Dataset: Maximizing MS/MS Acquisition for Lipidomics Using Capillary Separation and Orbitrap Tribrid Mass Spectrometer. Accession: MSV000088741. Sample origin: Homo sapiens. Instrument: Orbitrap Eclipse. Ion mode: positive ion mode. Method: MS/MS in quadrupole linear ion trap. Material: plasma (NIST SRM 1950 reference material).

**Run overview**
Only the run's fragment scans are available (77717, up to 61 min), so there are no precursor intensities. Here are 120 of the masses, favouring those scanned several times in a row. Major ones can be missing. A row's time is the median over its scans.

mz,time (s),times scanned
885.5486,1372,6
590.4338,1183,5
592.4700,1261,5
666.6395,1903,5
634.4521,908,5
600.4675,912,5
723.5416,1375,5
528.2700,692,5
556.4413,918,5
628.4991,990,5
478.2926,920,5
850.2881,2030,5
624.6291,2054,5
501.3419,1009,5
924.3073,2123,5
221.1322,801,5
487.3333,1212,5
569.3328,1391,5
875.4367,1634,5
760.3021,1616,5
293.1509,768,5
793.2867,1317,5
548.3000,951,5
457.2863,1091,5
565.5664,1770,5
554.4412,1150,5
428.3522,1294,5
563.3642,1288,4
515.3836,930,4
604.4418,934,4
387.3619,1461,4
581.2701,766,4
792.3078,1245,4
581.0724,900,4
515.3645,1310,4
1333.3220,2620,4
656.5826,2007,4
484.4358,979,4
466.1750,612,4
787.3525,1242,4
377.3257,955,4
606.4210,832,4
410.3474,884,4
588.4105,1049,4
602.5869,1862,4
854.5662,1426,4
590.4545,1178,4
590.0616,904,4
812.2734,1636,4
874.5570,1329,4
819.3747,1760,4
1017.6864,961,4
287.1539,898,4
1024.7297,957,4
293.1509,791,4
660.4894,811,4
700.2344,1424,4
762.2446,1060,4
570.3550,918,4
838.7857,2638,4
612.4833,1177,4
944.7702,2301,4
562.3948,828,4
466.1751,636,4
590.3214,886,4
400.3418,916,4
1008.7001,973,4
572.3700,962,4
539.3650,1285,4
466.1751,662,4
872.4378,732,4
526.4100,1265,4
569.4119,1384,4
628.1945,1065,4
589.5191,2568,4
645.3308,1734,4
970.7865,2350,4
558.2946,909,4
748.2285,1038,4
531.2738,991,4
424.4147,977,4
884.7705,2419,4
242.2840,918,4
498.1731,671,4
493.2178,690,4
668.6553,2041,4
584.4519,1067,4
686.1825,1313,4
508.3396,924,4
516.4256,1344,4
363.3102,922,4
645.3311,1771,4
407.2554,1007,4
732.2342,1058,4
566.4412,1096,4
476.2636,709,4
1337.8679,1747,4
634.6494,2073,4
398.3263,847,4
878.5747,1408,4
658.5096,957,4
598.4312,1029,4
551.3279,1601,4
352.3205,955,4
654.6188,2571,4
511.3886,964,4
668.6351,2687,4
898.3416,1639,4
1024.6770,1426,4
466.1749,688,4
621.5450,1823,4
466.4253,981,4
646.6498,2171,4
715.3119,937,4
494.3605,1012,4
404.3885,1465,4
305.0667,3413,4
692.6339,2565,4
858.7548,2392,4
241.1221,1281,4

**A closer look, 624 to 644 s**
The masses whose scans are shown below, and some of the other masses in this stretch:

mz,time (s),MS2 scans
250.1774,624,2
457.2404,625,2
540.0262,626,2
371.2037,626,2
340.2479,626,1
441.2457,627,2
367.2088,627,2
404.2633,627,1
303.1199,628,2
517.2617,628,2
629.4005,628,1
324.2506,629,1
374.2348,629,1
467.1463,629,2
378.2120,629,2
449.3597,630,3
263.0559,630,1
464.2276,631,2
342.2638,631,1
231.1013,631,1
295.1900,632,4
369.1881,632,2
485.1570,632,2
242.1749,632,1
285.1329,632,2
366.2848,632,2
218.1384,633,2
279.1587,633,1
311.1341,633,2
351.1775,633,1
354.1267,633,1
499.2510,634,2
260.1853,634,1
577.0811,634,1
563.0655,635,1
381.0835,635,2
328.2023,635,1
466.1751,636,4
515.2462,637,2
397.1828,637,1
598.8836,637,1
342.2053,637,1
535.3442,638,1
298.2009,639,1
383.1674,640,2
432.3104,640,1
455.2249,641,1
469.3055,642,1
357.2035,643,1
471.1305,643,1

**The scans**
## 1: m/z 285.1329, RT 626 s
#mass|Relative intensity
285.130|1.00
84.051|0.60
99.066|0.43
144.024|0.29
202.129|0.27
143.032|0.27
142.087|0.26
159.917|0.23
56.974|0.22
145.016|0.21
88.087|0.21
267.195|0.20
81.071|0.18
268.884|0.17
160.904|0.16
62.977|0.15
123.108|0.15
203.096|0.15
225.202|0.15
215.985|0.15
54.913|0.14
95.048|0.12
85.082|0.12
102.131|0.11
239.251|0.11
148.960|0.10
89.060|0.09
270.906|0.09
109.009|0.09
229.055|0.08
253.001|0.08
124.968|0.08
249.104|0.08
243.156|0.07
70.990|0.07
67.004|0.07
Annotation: No confident formula. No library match.

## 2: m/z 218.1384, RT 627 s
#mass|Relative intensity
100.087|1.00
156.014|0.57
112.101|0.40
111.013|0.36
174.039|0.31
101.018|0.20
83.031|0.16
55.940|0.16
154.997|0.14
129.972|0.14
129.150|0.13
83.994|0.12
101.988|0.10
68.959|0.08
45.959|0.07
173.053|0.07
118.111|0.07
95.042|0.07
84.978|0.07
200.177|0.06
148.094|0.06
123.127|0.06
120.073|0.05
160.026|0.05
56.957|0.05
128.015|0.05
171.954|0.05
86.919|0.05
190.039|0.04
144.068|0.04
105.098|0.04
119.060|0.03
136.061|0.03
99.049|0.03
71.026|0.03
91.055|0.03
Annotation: Ion formula probably C10H20NO4+. Some main peaks are unassigned, so the spectrum may be mixed.

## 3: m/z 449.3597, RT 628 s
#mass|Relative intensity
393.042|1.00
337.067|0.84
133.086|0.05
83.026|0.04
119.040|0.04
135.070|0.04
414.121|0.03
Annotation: Ion formula C26H50NaO4+; adduct and structure open. This ion alone may not settle the call.

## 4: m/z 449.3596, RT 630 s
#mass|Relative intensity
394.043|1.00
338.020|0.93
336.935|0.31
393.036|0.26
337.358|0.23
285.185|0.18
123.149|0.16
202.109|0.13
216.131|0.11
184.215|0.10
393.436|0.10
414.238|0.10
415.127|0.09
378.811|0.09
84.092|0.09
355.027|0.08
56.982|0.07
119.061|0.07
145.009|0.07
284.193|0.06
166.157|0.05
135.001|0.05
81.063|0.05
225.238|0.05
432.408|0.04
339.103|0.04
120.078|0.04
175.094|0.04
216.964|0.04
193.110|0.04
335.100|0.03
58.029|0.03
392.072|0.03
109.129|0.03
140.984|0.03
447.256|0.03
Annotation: Ion formula probably C26H50NaO4+. This ion alone may not settle the call. Some main peaks are unassigned, so the spectrum may be mixed.

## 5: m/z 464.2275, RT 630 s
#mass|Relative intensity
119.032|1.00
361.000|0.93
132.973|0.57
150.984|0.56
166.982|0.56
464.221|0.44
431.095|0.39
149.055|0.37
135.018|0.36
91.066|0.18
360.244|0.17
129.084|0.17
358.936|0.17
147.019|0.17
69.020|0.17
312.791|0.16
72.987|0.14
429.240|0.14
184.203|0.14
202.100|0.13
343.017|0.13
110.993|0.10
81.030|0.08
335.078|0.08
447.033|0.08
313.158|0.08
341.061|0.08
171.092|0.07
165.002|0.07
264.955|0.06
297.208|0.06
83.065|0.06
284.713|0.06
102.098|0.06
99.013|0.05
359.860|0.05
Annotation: Ion formula probably C24H34NO8+. This scan alone may not settle the call. Some main peaks are unassigned, so the spectrum may be mixed.

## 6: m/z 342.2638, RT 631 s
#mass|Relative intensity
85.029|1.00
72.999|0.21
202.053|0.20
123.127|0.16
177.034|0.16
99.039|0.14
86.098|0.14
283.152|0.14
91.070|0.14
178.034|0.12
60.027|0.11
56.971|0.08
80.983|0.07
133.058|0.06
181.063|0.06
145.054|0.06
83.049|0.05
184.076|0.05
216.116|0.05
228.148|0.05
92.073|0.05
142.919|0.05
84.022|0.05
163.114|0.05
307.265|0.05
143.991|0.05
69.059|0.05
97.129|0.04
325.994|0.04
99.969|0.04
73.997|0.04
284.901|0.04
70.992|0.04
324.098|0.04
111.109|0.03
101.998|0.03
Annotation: Ion formula probably C19H36NO4+.

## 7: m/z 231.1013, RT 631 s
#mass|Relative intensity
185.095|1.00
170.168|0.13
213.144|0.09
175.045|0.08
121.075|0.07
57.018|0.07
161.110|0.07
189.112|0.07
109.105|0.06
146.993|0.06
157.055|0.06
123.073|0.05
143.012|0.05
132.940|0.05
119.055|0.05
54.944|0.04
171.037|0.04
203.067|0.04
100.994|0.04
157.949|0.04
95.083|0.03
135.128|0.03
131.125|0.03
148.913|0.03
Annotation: C14H15O3+; most likely C14H14O3 as [M+H]+. No structure assigned.
Peak formulas, by exact mass:
  185.095 = C13H13O+ (loss of CH2O2)

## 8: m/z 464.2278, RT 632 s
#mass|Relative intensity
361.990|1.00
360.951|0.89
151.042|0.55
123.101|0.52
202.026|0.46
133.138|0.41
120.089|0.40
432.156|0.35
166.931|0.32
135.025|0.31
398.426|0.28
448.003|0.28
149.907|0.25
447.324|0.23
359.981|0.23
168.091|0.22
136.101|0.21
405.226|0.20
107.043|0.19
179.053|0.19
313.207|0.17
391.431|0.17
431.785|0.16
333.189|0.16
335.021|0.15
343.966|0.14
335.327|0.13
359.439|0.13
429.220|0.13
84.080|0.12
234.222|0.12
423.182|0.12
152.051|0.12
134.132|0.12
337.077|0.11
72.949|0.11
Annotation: Ion formula probably C24H34NO8+. This ion alone may not settle the call. Some main peaks are unassigned, so the spectrum may be mixed.

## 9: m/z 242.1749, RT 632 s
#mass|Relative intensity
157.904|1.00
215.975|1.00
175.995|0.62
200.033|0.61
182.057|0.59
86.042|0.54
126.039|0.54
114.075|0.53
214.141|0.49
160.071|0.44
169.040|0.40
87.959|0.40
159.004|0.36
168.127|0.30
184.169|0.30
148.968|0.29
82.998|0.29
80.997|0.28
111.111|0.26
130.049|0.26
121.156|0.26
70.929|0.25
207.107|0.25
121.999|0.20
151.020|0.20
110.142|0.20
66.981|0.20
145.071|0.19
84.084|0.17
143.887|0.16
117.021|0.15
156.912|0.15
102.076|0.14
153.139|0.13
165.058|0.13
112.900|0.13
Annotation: Ion formula probably C13H24NO3+. Some main peaks are unassigned, so the spectrum may be mixed.

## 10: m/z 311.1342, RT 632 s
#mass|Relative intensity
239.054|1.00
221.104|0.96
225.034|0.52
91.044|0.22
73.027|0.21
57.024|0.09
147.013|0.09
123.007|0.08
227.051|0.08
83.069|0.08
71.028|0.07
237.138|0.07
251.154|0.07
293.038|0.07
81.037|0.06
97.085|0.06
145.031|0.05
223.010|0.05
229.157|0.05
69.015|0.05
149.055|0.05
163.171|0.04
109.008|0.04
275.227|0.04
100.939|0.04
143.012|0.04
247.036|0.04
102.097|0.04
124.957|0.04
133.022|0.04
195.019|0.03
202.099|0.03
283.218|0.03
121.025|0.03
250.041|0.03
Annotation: Likely siloxane background ion. This scan alone may not settle the call.

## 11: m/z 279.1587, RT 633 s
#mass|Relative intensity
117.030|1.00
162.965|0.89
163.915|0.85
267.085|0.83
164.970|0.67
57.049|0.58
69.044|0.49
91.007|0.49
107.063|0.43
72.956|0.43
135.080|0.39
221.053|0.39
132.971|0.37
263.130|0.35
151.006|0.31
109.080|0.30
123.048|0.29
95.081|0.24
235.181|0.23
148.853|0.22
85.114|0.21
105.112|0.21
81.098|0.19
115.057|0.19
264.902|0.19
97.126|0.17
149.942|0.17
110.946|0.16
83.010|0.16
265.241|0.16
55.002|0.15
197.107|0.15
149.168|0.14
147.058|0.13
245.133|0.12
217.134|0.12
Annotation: No confident formula. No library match.

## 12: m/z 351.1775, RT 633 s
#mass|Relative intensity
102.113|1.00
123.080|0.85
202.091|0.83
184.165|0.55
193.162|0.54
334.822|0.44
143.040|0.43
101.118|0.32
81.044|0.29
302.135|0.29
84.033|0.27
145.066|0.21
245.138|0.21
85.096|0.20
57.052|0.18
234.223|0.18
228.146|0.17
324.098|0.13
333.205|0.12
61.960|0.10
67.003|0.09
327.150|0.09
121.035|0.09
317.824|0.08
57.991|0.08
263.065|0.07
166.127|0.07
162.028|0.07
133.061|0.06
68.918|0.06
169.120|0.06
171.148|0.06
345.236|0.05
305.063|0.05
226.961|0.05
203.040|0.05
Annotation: No confident formula. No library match.

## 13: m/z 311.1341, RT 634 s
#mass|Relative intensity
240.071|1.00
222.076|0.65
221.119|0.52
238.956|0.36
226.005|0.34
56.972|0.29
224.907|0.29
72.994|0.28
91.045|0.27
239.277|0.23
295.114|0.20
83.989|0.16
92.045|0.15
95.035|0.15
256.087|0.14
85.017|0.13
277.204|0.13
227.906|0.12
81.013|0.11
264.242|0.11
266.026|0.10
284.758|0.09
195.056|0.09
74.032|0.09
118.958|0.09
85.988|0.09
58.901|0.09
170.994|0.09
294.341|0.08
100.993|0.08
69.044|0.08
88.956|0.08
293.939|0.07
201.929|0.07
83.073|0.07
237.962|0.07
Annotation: Likely siloxane background ion. This scan alone may not settle the call.

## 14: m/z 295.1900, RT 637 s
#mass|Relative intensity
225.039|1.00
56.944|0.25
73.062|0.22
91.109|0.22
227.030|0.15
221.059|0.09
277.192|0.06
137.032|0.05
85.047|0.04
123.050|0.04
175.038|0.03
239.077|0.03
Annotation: Likely siloxane background ion. This scan alone may not settle the call.

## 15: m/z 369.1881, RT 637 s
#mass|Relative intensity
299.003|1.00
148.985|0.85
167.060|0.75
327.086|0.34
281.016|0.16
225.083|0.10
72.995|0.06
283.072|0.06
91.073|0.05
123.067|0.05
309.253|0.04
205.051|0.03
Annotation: Likely siloxane background ion. This scan alone may not settle the call.

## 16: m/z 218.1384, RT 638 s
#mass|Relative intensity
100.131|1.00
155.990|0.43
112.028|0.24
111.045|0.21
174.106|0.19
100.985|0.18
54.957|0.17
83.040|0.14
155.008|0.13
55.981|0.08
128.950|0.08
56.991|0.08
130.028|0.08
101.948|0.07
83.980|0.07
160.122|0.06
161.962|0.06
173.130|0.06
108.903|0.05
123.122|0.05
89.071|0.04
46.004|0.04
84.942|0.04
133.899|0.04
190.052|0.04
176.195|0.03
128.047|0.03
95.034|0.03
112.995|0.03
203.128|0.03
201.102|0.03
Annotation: Ion formula probably C10H20NO4+. Some main peaks are unassigned, so the spectrum may be mixed.

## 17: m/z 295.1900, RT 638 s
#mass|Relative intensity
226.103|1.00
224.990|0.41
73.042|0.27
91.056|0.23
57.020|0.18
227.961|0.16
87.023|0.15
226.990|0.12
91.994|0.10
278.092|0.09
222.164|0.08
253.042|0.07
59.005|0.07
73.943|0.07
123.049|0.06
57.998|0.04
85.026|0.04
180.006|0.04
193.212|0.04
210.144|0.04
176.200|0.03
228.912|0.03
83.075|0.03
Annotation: Likely siloxane background ion. This scan alone may not settle the call.

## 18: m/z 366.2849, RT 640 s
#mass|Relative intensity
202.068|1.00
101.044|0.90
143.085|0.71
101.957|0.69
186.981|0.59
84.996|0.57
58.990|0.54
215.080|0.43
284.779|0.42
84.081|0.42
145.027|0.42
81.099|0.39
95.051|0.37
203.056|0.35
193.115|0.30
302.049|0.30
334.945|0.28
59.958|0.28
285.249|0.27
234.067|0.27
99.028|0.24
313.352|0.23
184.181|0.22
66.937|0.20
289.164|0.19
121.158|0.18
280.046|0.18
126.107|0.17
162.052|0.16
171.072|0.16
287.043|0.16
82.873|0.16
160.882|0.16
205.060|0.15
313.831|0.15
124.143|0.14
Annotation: No confident formula. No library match.

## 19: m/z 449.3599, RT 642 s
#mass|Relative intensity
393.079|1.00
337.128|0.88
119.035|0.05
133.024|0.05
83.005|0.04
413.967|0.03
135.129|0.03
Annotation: Ion formula C26H50NaO4+; adduct and structure open. This ion alone may not settle the call.

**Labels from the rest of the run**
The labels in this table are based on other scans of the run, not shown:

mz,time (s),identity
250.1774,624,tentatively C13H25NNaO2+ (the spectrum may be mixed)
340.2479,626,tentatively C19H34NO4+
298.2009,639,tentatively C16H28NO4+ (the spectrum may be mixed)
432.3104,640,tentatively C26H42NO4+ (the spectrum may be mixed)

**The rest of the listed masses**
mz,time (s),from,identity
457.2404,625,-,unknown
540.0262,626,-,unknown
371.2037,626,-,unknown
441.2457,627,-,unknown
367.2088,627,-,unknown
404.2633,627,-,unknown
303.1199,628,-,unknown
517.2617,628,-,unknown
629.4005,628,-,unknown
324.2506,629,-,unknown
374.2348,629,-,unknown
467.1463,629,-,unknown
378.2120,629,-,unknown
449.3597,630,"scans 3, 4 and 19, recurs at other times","probably C26H50NaO4+ (perhaps background, or a peak's tail)"
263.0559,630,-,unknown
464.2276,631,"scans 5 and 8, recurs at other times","tentatively C24H34NO8+ (the spectrum may be mixed) (perhaps background, or a peak's tail)"
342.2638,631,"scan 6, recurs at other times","tentatively C19H36NO4+ (perhaps background, or a peak's tail)"
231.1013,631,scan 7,probably C14H14O3 [M+H]+
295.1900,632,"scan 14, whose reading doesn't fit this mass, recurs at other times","unknown (perhaps background, or a peak's tail)"
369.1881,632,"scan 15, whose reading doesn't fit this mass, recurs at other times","unknown (perhaps background, or a peak's tail)"
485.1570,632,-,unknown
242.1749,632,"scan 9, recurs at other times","tentatively C13H24NO3+ (the spectrum may be mixed) (perhaps background, or a peak's tail)"
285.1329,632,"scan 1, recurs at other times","unknown (perhaps background, or a peak's tail)"
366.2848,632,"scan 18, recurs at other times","unknown (perhaps background, or a peak's tail)"
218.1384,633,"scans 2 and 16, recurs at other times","tentatively C10H20NO4+ (the spectrum may be mixed) (perhaps background, or a peak's tail)"
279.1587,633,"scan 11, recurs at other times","unknown (perhaps background, or a peak's tail)"
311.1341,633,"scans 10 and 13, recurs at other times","probably a siloxane background ion (perhaps background, or a peak's tail)"
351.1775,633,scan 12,unknown
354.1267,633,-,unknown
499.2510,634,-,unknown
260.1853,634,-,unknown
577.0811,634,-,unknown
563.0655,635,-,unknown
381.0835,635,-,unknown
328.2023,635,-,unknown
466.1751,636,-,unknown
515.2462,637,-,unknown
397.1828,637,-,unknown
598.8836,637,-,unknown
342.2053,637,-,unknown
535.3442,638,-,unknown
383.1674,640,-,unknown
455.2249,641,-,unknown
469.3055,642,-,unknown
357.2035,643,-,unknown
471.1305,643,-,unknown